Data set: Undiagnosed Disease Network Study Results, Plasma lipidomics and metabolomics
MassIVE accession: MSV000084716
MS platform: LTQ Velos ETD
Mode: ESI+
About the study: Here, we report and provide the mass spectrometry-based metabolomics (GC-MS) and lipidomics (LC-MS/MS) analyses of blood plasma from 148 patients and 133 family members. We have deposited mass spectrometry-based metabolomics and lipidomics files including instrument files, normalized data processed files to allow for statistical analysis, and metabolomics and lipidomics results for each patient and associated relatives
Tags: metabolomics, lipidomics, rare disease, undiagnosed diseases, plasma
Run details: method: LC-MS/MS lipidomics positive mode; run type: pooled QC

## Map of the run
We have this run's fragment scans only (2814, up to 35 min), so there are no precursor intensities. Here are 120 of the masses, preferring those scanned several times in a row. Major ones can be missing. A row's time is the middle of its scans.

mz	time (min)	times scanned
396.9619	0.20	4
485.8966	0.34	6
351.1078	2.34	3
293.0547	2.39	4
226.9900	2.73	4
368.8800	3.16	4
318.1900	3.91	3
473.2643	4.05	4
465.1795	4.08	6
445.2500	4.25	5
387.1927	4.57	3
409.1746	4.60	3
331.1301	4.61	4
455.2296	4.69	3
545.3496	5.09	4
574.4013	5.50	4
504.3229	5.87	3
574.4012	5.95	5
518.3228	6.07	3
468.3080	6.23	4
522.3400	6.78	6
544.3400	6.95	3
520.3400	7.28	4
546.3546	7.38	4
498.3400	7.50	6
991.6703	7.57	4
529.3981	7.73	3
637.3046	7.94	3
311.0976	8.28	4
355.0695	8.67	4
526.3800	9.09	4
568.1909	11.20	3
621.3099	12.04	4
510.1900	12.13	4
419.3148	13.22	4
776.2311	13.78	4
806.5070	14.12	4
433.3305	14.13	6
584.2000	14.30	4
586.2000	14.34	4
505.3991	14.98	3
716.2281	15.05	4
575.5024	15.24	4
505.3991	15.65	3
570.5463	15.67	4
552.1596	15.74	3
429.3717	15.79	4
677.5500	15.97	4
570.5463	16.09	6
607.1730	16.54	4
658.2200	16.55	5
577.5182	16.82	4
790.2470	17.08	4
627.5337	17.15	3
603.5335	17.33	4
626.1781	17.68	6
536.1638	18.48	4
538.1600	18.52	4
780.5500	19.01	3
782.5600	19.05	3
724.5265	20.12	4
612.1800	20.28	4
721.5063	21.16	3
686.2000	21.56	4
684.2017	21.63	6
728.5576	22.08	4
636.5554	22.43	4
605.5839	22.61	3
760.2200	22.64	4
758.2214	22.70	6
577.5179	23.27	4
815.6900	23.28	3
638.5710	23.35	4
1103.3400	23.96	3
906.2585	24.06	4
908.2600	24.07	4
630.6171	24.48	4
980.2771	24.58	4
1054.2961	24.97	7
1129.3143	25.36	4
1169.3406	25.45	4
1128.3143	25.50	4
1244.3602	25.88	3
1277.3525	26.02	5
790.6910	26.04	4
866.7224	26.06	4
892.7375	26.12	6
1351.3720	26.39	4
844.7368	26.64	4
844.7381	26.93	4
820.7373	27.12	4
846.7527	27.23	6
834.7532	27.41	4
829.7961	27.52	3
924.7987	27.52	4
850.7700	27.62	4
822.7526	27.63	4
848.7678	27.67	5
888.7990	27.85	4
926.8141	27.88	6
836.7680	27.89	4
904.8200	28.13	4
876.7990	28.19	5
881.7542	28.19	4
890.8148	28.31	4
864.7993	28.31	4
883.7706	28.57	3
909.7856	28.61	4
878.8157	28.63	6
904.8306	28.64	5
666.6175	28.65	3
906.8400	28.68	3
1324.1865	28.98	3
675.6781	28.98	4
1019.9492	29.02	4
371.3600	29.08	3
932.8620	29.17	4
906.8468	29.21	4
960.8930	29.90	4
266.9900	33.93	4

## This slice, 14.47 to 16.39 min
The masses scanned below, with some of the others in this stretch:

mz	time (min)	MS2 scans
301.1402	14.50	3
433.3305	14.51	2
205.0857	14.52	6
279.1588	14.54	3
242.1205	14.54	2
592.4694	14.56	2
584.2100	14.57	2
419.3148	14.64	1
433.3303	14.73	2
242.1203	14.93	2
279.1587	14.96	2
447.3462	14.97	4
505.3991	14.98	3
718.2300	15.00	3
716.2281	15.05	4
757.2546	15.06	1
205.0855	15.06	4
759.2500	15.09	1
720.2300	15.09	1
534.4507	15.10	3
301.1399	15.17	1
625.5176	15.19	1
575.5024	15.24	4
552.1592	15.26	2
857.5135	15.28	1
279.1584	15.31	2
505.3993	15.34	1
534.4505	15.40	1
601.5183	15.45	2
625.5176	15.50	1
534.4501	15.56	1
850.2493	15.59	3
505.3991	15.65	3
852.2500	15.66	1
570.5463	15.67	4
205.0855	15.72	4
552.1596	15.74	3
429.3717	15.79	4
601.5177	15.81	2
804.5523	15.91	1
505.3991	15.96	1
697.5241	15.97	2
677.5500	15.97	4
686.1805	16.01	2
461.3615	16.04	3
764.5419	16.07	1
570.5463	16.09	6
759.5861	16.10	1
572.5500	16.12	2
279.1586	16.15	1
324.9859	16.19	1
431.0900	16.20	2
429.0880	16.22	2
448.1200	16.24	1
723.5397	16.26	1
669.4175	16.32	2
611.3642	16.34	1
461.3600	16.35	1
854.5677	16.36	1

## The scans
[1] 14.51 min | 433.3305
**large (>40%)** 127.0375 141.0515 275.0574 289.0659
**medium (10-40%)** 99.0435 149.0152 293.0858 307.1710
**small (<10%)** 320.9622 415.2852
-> Tentative composition C27H45O4+. Some main peaks are unassigned, so the spectrum may be mixed.

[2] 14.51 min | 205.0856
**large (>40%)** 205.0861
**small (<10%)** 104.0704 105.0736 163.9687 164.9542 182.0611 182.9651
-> Tentative composition C12H13O3+. A better scan would help confirm this.

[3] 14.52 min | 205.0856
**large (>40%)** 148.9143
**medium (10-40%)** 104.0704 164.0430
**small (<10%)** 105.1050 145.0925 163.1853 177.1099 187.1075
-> Tentative composition C12H13O3+. A better scan would help confirm this. Some main peaks are unassigned, so the spectrum may be mixed.

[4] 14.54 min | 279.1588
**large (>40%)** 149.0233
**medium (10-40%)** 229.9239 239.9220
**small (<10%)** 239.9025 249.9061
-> Ion C16H23O4+, likely [M+H]+ of C16H22O4; structure open. Likely class: Benzene and substituted derivatives. A better scan would help confirm this.
Possible structures for C16H22O4 [M+H]+ (probability): 0.23 Dibutyl phthalate, CCCCOC(=O)c1ccccc1C(=O)OCCCC; 0.06 Diisobutyl phthalate, CC(C)COC(=O)c1ccccc1C(=O)OCC(C)C; 0.05 Octyl hydrogen phthalate, CCCCCCCCOC(=O)c1ccccc1C(=O)O; 0.66 something else
Peak assignments: 149.0233 C8H5O3+

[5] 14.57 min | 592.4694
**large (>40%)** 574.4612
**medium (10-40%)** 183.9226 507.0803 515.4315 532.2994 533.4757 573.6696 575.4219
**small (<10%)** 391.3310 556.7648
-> The ion is C32H67NO6P+. A better scan would help confirm this.

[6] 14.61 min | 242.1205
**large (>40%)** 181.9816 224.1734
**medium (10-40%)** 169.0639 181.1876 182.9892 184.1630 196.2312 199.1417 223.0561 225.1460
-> Tentative composition C12H20NO2S+. A better scan would help confirm this. Some main peaks are unassigned, so the spectrum may be mixed.

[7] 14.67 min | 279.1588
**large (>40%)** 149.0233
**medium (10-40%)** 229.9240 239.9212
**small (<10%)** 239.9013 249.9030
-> Tentatively Dibutyl phthalate, CCCCOC(=O)c1ccccc1C(=O)OCCCC or a related isomer (C16H22O4, [M+H]+).
Possible structures for C16H22O4 [M+H]+ (probability): 0.35 Dibutyl phthalate, CCCCOC(=O)c1ccccc1C(=O)OCCCC; 0.65 something else
Peak assignments: 149.0233 C8H5O3+

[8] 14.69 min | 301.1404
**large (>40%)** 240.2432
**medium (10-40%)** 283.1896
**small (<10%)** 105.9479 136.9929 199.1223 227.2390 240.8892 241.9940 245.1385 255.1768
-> Tentative composition C16H22NaO4+. A better scan would help confirm this. Some main peaks are unassigned, so the spectrum may be mixed.

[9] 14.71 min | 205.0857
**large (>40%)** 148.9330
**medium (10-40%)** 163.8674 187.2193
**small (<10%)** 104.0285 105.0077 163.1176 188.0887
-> Tentative composition C12H13O3+. A better scan would help confirm this. Some main peaks are unassigned, so the spectrum may be mixed.

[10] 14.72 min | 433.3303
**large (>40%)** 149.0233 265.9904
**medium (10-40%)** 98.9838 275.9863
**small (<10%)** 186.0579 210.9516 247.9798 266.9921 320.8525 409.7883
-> Ion C27H45O4+, likely [M+H]+ of C27H44O4; structure open.
Possible structures for C27H44O4 [M+H]+ (probability): 0.10 2-O-decyl 1-O-nonyl benzene-1,2-dicarboxylate, CCCCCCCCCCOC(=O)c1ccccc1C(=O)OCCCCCCCCC; 0.90 something else
Peak assignments: 149.0233 C8H5O3+

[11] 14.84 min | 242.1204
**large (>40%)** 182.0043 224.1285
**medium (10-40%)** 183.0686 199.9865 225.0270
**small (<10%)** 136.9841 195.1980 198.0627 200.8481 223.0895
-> Tentative composition C12H20NO2S+. A better scan would help confirm this. Some main peaks are unassigned, so the spectrum may be mixed.

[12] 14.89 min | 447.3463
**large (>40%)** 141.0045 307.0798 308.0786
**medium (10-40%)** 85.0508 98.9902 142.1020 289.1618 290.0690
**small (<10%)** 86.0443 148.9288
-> Tentative composition C28H47O4+. A better scan would help confirm this. Some main peaks are unassigned, so the spectrum may be mixed.

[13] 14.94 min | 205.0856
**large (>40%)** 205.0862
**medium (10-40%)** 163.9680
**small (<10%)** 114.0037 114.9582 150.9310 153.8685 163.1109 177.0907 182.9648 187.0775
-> Tentative composition C12H13O3+.

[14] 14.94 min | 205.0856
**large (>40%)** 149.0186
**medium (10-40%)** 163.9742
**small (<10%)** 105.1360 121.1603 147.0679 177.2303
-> Ion C12H13O3+, likely [M+H]+ of C12H12O3; structure open. Some main peaks are unassigned, so the spectrum may be mixed.

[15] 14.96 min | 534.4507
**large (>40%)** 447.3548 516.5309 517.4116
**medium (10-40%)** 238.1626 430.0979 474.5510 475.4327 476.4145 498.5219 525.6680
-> Tentative composition C33H60NO4+. A better scan would help confirm this. Some main peaks are unassigned, so the spectrum may be mixed.

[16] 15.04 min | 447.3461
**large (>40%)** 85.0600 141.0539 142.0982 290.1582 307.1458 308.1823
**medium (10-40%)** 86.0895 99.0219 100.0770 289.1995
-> Tentative composition C28H47O4+. Some main peaks are unassigned, so the spectrum may be mixed.

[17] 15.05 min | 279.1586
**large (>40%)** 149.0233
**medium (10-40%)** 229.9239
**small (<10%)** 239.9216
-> Ion C16H23O4+, likely [M+H]+ of C16H22O4; structure open. A better scan would help confirm this.
Possible structures for C16H22O4 [M+H]+ (probability): 0.42 Dibutyl phthalate, CCCCOC(=O)c1ccccc1C(=O)OCCCC; 0.04 Diisobutyl phthalate, CC(C)COC(=O)c1ccccc1C(=O)OCC(C)C; 0.03 Octyl hydrogen phthalate, CCCCCCCCOC(=O)c1ccccc1C(=O)O; 0.51 something else
Peak assignments: 149.0233 C8H5O3+

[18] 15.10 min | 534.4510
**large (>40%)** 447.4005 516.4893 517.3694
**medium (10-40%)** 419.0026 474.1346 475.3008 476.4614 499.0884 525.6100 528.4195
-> Tentative composition C33H60NO4+. Some main peaks are unassigned, so the spectrum may be mixed.

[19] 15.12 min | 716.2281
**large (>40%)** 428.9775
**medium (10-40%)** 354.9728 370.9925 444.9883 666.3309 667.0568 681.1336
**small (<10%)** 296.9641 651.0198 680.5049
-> Reads as siloxane background ion. A better scan would help confirm this.

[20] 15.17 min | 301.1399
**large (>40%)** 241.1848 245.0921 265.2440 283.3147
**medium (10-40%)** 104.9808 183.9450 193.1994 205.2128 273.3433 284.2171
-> The ion is C16H22NaO4+. This ion alone may not settle the call. Some main peaks are unassigned, so the spectrum may be mixed.

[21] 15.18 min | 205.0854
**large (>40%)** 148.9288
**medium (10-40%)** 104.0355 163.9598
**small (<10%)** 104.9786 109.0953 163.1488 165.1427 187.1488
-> Tentative composition C12H13O3+. A better scan would help confirm this. Some main peaks are unassigned, so the spectrum may be mixed.

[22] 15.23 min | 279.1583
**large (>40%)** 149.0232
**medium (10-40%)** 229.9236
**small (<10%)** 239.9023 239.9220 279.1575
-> Ion C16H23O4+, likely [M+H]+ of C16H22O4; structure open. Likely class: Benzene and substituted derivatives.
Peak assignments: 149.0232 C8H5O3+; 279.1575 C16H23O4+ (precursor)

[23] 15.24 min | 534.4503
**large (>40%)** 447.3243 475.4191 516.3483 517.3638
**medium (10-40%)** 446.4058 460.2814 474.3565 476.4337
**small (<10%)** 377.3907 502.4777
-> Tentative composition C33H60NO4+. A better scan would help confirm this. Some main peaks are unassigned, so the spectrum may be mixed.

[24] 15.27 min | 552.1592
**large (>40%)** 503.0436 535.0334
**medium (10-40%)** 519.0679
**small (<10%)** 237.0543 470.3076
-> Reads as siloxane background ion. A better scan would help confirm this.

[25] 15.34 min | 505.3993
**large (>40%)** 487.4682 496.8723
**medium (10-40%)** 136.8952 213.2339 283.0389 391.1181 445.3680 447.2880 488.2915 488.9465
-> Tentative composition C30H53N2O4+. A better scan would help confirm this. Some main peaks are unassigned, so the spectrum may be mixed.

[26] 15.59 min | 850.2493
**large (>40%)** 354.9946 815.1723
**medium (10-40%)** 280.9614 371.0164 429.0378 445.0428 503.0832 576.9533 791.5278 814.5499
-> Reads as siloxane background ion. A better scan would help confirm this.

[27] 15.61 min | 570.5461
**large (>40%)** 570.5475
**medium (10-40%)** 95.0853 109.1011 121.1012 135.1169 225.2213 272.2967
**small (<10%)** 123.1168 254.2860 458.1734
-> Low-mass fragments fit 135.1169 C10H15+, 123.1168 C9H15+, 121.1012 C9H13+, 109.1011 C8H13+, 95.0853 C7H11+.

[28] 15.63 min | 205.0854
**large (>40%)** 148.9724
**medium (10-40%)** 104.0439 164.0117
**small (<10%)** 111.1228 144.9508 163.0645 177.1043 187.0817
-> The ion is C12H13O3+. A better scan would help confirm this. Some main peaks are unassigned, so the spectrum may be mixed.

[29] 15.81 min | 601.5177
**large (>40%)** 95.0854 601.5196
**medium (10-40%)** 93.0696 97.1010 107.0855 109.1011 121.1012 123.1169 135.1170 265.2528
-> Ion C39H69O4+, likely [M+H-H2O]+ of C39H70O5; structure open.
Peak assignments: 93.0696 C7H9+; 95.0854 C7H11+; 97.1010 C7H13+; 107.0855 C8H11+; 109.1011 C8H13+; 121.1012 C9H13+; 123.1169 C9H15+; 135.1170 C10H15+; 265.2528 C18H33O+; 601.5196 C39H69O4+ (precursor)

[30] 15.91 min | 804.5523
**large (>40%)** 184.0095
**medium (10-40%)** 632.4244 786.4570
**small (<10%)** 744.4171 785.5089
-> Tentative composition C46H79NO8P+. This ion alone may not settle the call.

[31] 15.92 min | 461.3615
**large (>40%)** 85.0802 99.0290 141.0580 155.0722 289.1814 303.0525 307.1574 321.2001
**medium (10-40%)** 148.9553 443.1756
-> The ion is C29H49O4+. A better scan would help confirm this. Some main peaks are unassigned, so the spectrum may be mixed.

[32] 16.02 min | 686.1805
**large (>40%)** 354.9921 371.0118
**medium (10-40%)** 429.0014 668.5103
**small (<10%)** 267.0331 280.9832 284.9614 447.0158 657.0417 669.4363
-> Reads as siloxane background ion. A better scan would help confirm this.

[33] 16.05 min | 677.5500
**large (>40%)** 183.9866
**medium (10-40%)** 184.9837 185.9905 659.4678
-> Reads as inorganic or metal-containing ion. A better scan would help confirm this.

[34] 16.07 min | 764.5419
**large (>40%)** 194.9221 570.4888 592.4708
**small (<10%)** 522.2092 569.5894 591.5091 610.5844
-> Tentative composition C40H79NO10P+. A better scan would help confirm this.
Peak assignments: 570.4888 C37H64NO3+; 591.5091 C34H72O5P+; 592.4708 C32H67NO6P+

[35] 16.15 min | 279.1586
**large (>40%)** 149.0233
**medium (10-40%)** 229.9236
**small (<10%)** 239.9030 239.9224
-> Ion C16H23O4+, likely [M+H]+ of C16H22O4; structure open.
Peak assignments: 149.0233 C8H5O3+

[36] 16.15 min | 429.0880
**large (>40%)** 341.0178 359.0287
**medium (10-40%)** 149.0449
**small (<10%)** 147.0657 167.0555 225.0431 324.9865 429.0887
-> Reads as siloxane background ion.

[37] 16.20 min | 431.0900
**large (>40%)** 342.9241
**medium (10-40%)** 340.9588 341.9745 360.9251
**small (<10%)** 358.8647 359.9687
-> Reads as inorganic or metal-containing ion.

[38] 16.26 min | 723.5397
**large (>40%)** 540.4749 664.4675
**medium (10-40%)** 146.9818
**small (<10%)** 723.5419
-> A weak lead: SM 34:2;O2, C39H77N2O6P, [M+Na]+.
Peak assignments: 146.9818 C2H5NaO4P+; 540.4749 C34H63NNaO2+; 664.4675 C36H68NNaO6P+; 723.5419 C39H77N2NaO6P+ (precursor)

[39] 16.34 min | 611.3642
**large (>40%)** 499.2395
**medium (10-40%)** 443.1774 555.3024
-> Tentative composition C40H52O3P+. Likely class: Benzene and substituted derivatives.
Possible structures for C40H51O3P [M+H]+ (probability): 0.10 CC(C)(C)c1ccc(OP(Oc2ccc(-c3ccccc3)cc2)Oc2ccc(C(C)(C)C)cc2C(C)(C)C)c(C(C)(C)C)c1 (in silico); 0.90 something else
Peak assignments: 443.1774 C28H28O3P+; 499.2395 C32H36O3P+; 555.3024 C36H44O3P+

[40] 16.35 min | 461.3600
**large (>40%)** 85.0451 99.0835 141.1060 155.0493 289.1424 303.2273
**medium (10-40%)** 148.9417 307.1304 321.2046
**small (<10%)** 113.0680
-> Tentative composition C29H49O4+. A better scan would help confirm this. Some main peaks are unassigned, so the spectrum may be mixed.

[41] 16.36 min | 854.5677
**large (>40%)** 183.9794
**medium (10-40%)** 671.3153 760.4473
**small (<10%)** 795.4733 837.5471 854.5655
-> Likely the lipid PC 42:10 (C50H80NO8P, [M+H]+). A better scan would help confirm this.

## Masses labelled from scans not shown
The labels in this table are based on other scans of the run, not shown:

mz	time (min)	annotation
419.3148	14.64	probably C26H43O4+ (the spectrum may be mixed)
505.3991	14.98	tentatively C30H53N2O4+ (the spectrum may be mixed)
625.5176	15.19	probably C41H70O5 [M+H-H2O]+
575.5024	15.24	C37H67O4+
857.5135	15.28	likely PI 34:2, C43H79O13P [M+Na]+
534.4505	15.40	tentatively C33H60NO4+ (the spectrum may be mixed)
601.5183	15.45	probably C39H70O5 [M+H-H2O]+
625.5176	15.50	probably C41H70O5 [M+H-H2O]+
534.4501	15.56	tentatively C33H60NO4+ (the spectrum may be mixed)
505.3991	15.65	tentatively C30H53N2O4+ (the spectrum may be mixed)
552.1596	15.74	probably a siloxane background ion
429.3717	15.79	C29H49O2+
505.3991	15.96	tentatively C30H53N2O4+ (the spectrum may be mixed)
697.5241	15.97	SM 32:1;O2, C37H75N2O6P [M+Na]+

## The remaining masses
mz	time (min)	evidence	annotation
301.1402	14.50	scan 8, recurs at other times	tentatively C16H22NaO4+ (the spectrum may be mixed) (perhaps background, or a peak's tail)
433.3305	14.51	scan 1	tentatively C27H45O4+ (the spectrum may be mixed)
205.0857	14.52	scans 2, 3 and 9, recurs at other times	tentatively C12H13O3+ (perhaps background, or a peak's tail)
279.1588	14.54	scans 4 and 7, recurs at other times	tentatively Dibutyl phthalate or an isomer, C16H22O4 [M+H]+, usually a lab contaminant (perhaps background, or a peak's tail)
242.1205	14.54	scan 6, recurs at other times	tentatively C12H20NO2S+ (the spectrum may be mixed) (perhaps background, or a peak's tail)
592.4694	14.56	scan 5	probably C32H67NO6P+
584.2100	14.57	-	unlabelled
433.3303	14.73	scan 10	probably C27H44O4 [M+H]+
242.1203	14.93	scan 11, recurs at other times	tentatively C12H20NO2S+ (the spectrum may be mixed) (perhaps background, or a peak's tail)
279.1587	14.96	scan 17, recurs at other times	probably C16H22O4 [M+H]+ (perhaps background, or a peak's tail)
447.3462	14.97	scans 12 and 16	tentatively C28H47O4+ (the spectrum may be mixed)
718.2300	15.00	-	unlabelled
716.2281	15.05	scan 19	probably a siloxane background ion
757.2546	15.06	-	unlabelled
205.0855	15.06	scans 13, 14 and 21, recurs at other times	probably C12H12O3 [M+H]+ (the spectrum may be mixed) (perhaps background, or a peak's tail)
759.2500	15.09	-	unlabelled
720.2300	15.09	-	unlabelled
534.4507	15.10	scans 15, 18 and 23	tentatively C33H60NO4+ (the spectrum may be mixed)
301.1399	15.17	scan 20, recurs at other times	probably C16H22NaO4+ (the spectrum may be mixed) (perhaps background, or a peak's tail)
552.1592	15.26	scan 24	probably a siloxane background ion
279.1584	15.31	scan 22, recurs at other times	probably C16H22O4 [M+H]+ (perhaps background, or a peak's tail)
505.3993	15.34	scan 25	tentatively C30H53N2O4+ (the spectrum may be mixed)
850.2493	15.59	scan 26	probably a siloxane background ion
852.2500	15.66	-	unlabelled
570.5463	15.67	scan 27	unlabelled
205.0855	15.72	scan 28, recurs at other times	probably C12H13O3+ (the spectrum may be mixed) (perhaps background, or a peak's tail)
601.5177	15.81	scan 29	probably C39H70O5 [M+H-H2O]+
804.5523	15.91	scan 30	tentatively C46H79NO8P+
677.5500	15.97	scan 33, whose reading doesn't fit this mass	unlabelled
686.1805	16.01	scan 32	probably a siloxane background ion
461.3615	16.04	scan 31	probably C29H49O4+ (the spectrum may be mixed)
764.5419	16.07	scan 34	tentatively C40H79NO10P+
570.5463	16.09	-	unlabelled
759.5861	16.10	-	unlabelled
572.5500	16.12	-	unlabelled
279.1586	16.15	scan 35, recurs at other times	probably C16H22O4 [M+H]+ (perhaps background, or a peak's tail)
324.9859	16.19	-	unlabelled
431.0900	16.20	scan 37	probably an inorganic or metal-containing ion
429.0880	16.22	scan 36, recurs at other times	probably a siloxane background ion (perhaps background, or a peak's tail)
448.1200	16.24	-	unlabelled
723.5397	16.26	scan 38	tentatively SM 34:2;O2, C39H77N2O6P [M+Na]+
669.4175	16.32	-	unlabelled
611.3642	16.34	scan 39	tentatively C40H52O3P+
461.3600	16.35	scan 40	tentatively C29H49O4+ (the spectrum may be mixed)
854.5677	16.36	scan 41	likely PC 42:10, C50H80NO8P [M+H]+